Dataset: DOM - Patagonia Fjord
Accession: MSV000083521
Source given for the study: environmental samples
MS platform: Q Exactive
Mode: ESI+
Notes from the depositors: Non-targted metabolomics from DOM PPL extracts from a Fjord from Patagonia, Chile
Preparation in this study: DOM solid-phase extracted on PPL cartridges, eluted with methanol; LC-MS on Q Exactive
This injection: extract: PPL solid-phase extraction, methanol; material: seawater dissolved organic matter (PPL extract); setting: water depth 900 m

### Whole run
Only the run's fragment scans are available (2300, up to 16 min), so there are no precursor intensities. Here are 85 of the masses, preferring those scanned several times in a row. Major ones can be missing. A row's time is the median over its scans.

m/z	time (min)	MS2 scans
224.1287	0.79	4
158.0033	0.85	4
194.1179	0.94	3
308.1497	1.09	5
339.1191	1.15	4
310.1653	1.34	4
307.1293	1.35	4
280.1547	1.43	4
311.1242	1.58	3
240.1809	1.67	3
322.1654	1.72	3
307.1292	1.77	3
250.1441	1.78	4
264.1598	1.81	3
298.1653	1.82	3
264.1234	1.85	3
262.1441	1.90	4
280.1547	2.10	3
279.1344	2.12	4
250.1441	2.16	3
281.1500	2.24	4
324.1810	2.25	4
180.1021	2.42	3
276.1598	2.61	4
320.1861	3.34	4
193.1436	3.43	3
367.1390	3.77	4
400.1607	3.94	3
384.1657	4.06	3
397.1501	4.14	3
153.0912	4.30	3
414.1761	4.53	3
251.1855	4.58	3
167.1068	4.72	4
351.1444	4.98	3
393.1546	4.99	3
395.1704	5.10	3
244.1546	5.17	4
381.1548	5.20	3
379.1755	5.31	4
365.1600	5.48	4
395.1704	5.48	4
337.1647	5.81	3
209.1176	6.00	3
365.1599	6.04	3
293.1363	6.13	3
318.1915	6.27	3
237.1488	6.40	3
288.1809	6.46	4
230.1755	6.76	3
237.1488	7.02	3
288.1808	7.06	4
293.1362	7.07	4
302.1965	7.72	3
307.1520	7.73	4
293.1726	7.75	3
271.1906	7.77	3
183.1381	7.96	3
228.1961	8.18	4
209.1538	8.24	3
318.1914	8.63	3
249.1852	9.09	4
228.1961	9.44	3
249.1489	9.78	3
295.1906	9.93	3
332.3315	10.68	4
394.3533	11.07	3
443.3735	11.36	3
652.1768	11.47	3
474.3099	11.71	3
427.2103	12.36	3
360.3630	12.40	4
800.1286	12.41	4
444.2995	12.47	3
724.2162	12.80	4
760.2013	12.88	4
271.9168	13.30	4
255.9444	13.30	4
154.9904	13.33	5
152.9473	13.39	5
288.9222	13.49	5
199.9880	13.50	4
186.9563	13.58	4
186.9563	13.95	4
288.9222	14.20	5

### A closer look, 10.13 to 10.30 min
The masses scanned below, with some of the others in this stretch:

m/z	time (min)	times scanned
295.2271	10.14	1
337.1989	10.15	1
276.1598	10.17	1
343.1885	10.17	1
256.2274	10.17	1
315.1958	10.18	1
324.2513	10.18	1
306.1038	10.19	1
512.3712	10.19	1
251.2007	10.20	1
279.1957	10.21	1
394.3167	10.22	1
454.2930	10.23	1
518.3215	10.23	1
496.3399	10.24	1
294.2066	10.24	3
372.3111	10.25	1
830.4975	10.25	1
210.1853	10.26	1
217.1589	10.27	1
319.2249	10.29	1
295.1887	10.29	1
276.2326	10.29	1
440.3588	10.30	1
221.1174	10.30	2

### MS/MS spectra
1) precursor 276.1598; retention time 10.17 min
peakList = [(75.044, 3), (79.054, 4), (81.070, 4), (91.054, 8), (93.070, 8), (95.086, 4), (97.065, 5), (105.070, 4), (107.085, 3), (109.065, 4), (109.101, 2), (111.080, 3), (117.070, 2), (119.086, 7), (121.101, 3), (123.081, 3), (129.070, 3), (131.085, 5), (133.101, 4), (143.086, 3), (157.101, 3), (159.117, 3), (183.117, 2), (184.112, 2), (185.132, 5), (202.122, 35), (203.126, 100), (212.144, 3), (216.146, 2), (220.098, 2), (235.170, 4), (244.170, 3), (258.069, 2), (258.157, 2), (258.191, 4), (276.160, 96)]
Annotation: Likely formula C16H21NO3 ([M+H]+, ion C16H22NO3+).

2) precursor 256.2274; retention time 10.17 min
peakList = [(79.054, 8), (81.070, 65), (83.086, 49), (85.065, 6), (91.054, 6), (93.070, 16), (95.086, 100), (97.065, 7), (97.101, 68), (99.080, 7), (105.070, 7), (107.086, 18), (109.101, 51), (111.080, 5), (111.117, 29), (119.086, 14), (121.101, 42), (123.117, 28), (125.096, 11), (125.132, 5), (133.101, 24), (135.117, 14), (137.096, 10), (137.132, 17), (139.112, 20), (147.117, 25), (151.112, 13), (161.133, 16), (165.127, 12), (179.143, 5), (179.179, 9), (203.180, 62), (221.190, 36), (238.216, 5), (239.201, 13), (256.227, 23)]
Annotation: Ion formula C15H30NO2+; adduct and structure open. Confidence 0.99.
Fragment ions: 79.054: C6H7+ | 81.070: C6H9+ | 83.086: C6H11+ | 85.065: C5H9O+ | 91.054: C7H7+ | 93.070: C7H9+ | 95.086: C7H11+ | 97.065: C6H9O+ | 97.101: C7H13+ | 99.080: C6H11O+ | 105.070: C8H9+ | 107.086: C8H11+ | 109.101: C8H13+ | 111.080: C7H11O+ | 111.117: C8H15+ | 119.086: C9H11+ | 123.117: C9H15+ | 125.096: C8H13O+ | 125.132: C9H17+ | 133.101: C10H13+ | 135.117: C10H15+ | 137.096: C9H13O+ | 137.132: C10H17+ | 139.112: C9H15O+ | 161.133: C12H17+ | 179.143: C12H19O+ | 179.179: C13H23+ | 203.180: C15H23+ | 221.190: C15H25O+ | 238.216: C15H28NO+ | 239.201: C15H27O2+ | 256.227: precursor

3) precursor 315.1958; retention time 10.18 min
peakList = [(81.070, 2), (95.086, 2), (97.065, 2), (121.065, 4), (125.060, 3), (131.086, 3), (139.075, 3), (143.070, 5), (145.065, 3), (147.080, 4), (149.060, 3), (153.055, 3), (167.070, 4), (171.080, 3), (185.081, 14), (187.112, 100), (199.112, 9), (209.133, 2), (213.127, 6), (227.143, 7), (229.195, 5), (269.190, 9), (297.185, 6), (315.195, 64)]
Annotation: C20H26O3, [M+H]+: 1,4a-dimethyl-9-oxo-7-propan-2-yl-3,4,10,10a-tetrahydro-2H-phenanthrene-1-carboxylic acid or an isomer (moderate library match). CC(C)c1ccc2c(c1)C(=O)CC1C(C)(C(=O)O)CCCC21C. Class: Lipids and lipid-like molecules > Prenol lipids.
Fragment ions: 131.086: C10H11+ | 145.065: C10H9O+ | 147.080: C10H11O+ | 171.080: C12H11O+ | 187.112: C13H15O+ | 199.112: C14H15O+ | 209.133: C16H17+ | 213.127: C15H17O+ | 227.143: C16H19O+ | 269.190: C19H25O+ | 315.195: precursor

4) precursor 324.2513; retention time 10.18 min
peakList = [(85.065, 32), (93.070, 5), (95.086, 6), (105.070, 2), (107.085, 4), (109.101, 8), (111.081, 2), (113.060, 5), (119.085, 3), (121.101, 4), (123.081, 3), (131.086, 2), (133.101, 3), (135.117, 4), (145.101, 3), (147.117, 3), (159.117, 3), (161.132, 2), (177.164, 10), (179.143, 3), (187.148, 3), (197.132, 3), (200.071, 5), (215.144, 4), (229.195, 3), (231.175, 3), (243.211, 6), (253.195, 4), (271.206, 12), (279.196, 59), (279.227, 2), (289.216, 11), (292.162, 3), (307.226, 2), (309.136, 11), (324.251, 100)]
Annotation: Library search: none. Formula: undetermined. Small ions: 135.117 C10H15+, 113.060 C6H9O2+, 109.101 C8H13+, 107.085 C8H11+, 95.086 C7H11+, 93.070 C7H9+, 85.065 C5H9O+.

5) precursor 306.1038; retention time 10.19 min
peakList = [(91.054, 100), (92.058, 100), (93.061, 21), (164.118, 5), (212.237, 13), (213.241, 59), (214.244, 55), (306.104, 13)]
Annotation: Ion formula probably C11H21N3O3PS+.

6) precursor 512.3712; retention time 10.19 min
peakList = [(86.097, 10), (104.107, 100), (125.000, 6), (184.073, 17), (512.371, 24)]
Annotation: Ion formula C25H55NO7P+; adduct and structure open. Confidence 0.99. Class: Glycerophospholipids.
Fragment ions: 86.097: C5H12N+ | 104.107: C5H14NO+ | 125.000: C2H6O4P+ | 184.073: C5H15NO4P+ | 512.371: precursor

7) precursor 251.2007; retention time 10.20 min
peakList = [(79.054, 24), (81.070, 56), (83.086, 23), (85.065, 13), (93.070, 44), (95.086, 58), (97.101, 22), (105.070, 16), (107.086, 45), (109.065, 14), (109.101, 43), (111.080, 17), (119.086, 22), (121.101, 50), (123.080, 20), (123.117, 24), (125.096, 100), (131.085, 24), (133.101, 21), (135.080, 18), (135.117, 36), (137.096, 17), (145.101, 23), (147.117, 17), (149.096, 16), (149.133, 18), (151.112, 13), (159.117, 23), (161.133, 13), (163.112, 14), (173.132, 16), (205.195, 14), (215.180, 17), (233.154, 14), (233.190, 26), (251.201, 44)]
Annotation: Ion formula C16H27O2+; adduct and structure open. Confidence 1.00.
Fragment ions: 79.054: C6H7+ | 81.070: C6H9+ | 83.086: C6H11+ | 85.065: C5H9O+ | 93.070: C7H9+ | 95.086: C7H11+ | 97.101: C7H13+ | 105.070: C8H9+ | 107.086: C8H11+ | 109.065: C7H9O+ | 109.101: C8H13+ | 111.080: C7H11O+ | 119.086: C9H11+ | 123.117: C9H15+ | 125.096: C8H13O+ | 131.085: C10H11+ | 133.101: C10H13+ | 135.080: C9H11O+ | 135.117: C10H15+ | 137.096: C9H13O+ | 147.117: C11H15+ | 149.096: C10H13O+ | 149.133: C11H17+ | 151.112: C10H15O+ | 161.133: C12H17+ | 163.112: C11H15O+ | 173.132: C13H17+ | 205.195: C15H25+ | 215.180: C16H23+ | 233.190: C16H25O+ | 251.201: precursor

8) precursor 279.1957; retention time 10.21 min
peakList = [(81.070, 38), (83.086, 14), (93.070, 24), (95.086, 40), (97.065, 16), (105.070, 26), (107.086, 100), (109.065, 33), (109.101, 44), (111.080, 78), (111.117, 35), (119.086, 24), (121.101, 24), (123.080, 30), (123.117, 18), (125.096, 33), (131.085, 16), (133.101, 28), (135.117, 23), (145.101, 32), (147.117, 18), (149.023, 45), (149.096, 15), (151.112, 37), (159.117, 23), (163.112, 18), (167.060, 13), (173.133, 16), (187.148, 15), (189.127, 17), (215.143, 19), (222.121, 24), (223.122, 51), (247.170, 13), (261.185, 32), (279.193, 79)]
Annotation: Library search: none. Formula: undetermined. Neutral losses: H2O to 261.185, CH4O to 247.170. Small ions: 173.133 C13H17+, 163.112 C11H15O+, 159.117 C12H15+, 151.112 C10H15O+, 149.096 C10H13O+, 147.117 C11H15+, 145.101 C11H13+, 135.117 C10H15+, 133.101 C10H13+, 131.085 C10H11+, 125.096 C8H13O+, 123.117 C9H15+, 119.086 C9H11+, 111.117 C8H15+, 111.080 C7H11O+, 109.101 C8H13+, 109.065 C7H9O+, 107.086 C8H11+, 105.070 C8H9+, 97.065 C6H9O+, 95.086 C7H11+, 93.070 C7H9+, 83.086 C6H11+, 81.070 C6H9+.

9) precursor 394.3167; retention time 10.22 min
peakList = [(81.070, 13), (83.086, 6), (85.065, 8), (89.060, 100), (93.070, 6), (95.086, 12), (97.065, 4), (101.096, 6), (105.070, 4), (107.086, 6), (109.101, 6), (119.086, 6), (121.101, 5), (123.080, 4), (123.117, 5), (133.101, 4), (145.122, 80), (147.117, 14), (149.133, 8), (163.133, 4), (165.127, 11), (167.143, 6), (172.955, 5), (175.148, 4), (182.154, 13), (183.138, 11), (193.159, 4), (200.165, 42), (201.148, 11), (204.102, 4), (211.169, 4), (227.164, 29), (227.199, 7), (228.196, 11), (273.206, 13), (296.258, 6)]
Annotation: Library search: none. Ranked ion formulas (unconfirmed): C20H44NO6+ 0.51. If right, neutral C20H40O6, [M+NH4]+. Under C20H44NO6+: fragment formulas: 296.258 C18H34NO2+, 201.148 C11H21O3+, 200.165 C11H22NO2+, 183.138 C11H19O2+, 182.154 C11H20NO+, 175.148 C13H19+, 167.143 C11H19O+, 165.127 C11H17O+, 163.133 C8H19O3+, 149.133 C11H17+, 147.117 C11H15+, 145.122 C8H17O2+, 123.117 C9H15+, 119.086 C9H11+, 109.101 C8H13+, 107.086 C8H11+, 105.070 C8H9+, 101.096 C6H13O+, 95.086 C7H11+, 93.070 C7H9+, 89.060 C4H9O2+, 85.065 C5H9O+, 83.086 C6H11+, 81.070 C6H9+.

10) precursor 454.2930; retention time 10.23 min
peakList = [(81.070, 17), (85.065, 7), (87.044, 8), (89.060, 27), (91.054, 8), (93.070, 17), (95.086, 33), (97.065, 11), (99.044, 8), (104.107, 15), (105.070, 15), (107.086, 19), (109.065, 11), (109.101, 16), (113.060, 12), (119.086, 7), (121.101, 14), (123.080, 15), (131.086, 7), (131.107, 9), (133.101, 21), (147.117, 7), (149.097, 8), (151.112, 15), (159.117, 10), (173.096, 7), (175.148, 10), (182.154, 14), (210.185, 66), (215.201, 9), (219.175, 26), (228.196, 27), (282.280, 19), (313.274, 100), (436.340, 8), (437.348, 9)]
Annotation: Fragments are those of a lysophosphatidylethanolamine. Mass fits LPE 16:0, C21H44NO7P, as [M+H]+. Branching and the place of the chain on the backbone are not determined.
Fragment ions: 81.070: C6H9+ | 85.065: C5H9O+ | 87.044: C4H7O2+ | 89.060: C4H9O2+ | 91.054: C7H7+ | 93.070: C7H9+ | 95.086: C7H11+ | 97.065: C6H9O+ | 99.044: C5H7O2+ | 105.070: C8H9+ | 107.086: C8H11+ | 109.065: C7H9O+ | 109.101: C8H13+ | 113.060: C6H9O2+ | 119.086: C9H11+ | 131.086: C10H11+ | 131.107: C7H15O2+ | 133.101: C10H13+ | 147.117: C11H15+ | 149.097: C10H13O+ | 151.112: C10H15O+ | 159.117: C12H15+ | 173.096: C12H13O+ | 175.148: C13H19+ | 182.154: C11H20NO+ | 210.185: C13H24NO+ | 215.201: C13H27O2+ | 219.175: C15H23O+ | 228.196: C13H26NO2+ | 282.280: C18H36NO+ | 313.274: C19H37O3+

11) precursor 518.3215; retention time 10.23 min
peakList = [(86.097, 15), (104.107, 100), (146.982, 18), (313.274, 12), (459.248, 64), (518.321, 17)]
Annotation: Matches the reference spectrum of LPC 16:0: C24H50NO7P, ion [M+Na]+. Belongs to lysophosphatidylcholine.
Fragment ions: 86.097: C5H12N+ | 104.107: C5H14NO+ | 146.982: C2H5NaO4P+ | 313.274: C19H37O3+ | 459.248: C21H41NaO7P+ | 518.321: precursor

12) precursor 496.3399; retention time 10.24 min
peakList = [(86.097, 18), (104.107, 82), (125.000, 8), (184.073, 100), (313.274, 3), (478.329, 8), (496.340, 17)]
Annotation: Comes out with scan 11, and the two masses fit one molecule, C24H50NO7P, as [M+Na]+ there and [M+H]+ here. LPC 16:0, C24H50NO7P, [M+H]+; lysophosphatidylcholine by its class-specific fragments.
Fragment ions: 86.097: C5H12N+ | 104.107: C5H14NO+ | 125.000: C2H6O4P+ | 184.073: C5H15NO4P+ | 478.329: C24H49NO6P+ | 496.340: precursor

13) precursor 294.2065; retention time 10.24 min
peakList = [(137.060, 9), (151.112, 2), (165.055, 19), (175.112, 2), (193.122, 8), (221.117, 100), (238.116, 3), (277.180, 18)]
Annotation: Ion formula C17H28NO3+; adduct and structure open. Confidence 1.00.
Fragment ions: 137.060: C8H9O2+ | 165.055: C9H9O3+ | 193.122: C12H17O2+ | 221.117: C13H17O3+ | 277.180: C17H25O3+

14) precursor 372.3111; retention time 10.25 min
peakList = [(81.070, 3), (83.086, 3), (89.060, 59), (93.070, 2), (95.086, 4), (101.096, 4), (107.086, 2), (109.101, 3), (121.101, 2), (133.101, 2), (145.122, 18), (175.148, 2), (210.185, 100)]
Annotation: Ion formula C21H42NO4+; adduct and structure open. Confidence 0.94.
Fragment ions: 95.086: C7H11+ | 101.096: C6H13O+ | 145.122: C8H17O2+ | 210.185: C13H24NO+

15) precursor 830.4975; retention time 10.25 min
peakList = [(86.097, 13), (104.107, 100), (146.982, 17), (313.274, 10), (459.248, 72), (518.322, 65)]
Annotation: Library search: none. Formula: undetermined. Small ions: 104.107 C5H14NO+, 86.097 C5H12N+.

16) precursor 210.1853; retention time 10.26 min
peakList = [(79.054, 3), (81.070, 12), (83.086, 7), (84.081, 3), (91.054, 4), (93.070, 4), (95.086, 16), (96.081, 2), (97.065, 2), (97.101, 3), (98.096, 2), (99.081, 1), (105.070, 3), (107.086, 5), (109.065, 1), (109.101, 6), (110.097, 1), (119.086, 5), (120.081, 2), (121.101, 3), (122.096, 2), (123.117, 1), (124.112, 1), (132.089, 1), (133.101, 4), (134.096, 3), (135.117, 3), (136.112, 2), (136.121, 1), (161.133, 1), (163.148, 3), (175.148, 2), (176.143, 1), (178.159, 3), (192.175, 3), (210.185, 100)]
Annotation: Ion formula C13H24NO+; adduct and structure open. Confidence 1.00.
Fragment ions: 79.054: C6H7+ | 81.070: C6H9+ | 83.086: C6H11+ | 84.081: C5H10N+ | 91.054: C7H7+ | 93.070: C7H9+ | 95.086: C7H11+ | 96.081: C6H10N+ | 97.065: C6H9O+ | 97.101: C7H13+ | 98.096: C6H12N+ | 99.081: C6H11O+ | 105.070: C8H9+ | 107.086: C8H11+ | 109.065: C7H9O+ | 109.101: C8H13+ | 110.097: C7H12N+ | 122.096: C8H12N+ | 123.117: C9H15+ | 124.112: C8H14N+ | 133.101: C10H13+ | 135.117: C10H15+ | 136.112: C9H14N+ | 161.133: C12H17+ | 163.148: C12H19+ | 175.148: C13H19+ | 176.143: C12H18N+ | 178.159: C12H20N+ | 192.175: C13H22N+ | 210.185: precursor

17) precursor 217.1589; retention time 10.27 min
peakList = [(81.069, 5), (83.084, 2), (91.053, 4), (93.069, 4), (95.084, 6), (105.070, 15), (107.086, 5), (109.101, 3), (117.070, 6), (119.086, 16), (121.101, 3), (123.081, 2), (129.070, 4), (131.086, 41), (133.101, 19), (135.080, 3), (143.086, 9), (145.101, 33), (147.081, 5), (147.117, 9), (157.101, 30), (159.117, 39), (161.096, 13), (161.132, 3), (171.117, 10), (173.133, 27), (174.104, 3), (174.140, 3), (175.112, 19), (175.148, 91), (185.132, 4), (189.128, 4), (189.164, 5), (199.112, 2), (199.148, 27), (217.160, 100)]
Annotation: Ion formula C15H21O+; adduct and structure open. Confidence 1.00.
Fragment ions: 105.070: C8H9+ | 107.086: C8H11+ | 117.070: C9H9+ | 119.086: C9H11+ | 129.070: C10H9+ | 131.086: C10H11+ | 133.101: C10H13+ | 143.086: C11H11+ | 145.101: C11H13+ | 147.081: C10H11O+ | 147.117: C11H15+ | 157.101: C12H13+ | 159.117: C12H15+ | 161.096: C11H13O+ | 171.117: C13H15+ | 173.133: C13H17+ | 175.112: C12H15O+ | 175.148: C13H19+ | 185.132: C14H17+ | 189.128: C13H17O+ | 189.164: C14H21+ | 199.148: C15H19+ | 217.160: precursor

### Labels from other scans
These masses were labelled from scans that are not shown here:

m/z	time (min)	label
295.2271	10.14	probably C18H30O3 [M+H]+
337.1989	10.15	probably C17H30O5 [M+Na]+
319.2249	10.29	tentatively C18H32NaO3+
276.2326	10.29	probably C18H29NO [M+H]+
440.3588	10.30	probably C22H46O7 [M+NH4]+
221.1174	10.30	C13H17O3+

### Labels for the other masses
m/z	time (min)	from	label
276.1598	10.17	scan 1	probably C16H21NO3 [M+H]+
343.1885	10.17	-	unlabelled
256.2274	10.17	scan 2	C15H30NO2+
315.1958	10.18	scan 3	tentatively 1,4a-dimethyl-9-oxo-7-propan-2-yl-3,4,10,10a-tetrahydro-2H-phenanthrene-1-carboxylic acid or an isomer, C20H26O3 [M+H]+
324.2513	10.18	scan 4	unlabelled
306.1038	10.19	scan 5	tentatively C11H21N3O3PS+
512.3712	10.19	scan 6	C25H55NO7P+
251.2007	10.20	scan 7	C16H27O2+
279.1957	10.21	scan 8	unlabelled
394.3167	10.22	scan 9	unlabelled
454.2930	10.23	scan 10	LPE 16:0, C21H44NO7P [M+H]+
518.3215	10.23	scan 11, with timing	probably [M+Na]+ of the molecule that gives 496.3399 (LPC 16:0)
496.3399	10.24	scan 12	LPC 16:0, C24H50NO7P [M+H]+
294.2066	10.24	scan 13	C17H28NO3+
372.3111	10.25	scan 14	C21H42NO4+
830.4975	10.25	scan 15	unlabelled
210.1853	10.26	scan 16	C13H24NO+
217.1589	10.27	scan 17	C15H21O+
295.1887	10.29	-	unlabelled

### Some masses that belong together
- At 10.24 min, 2 masses probably come from one molecule, LPC 16:0 (C24H50NO7P): 496.3399 [M+H]+ and 518.3215 [M+Na]+.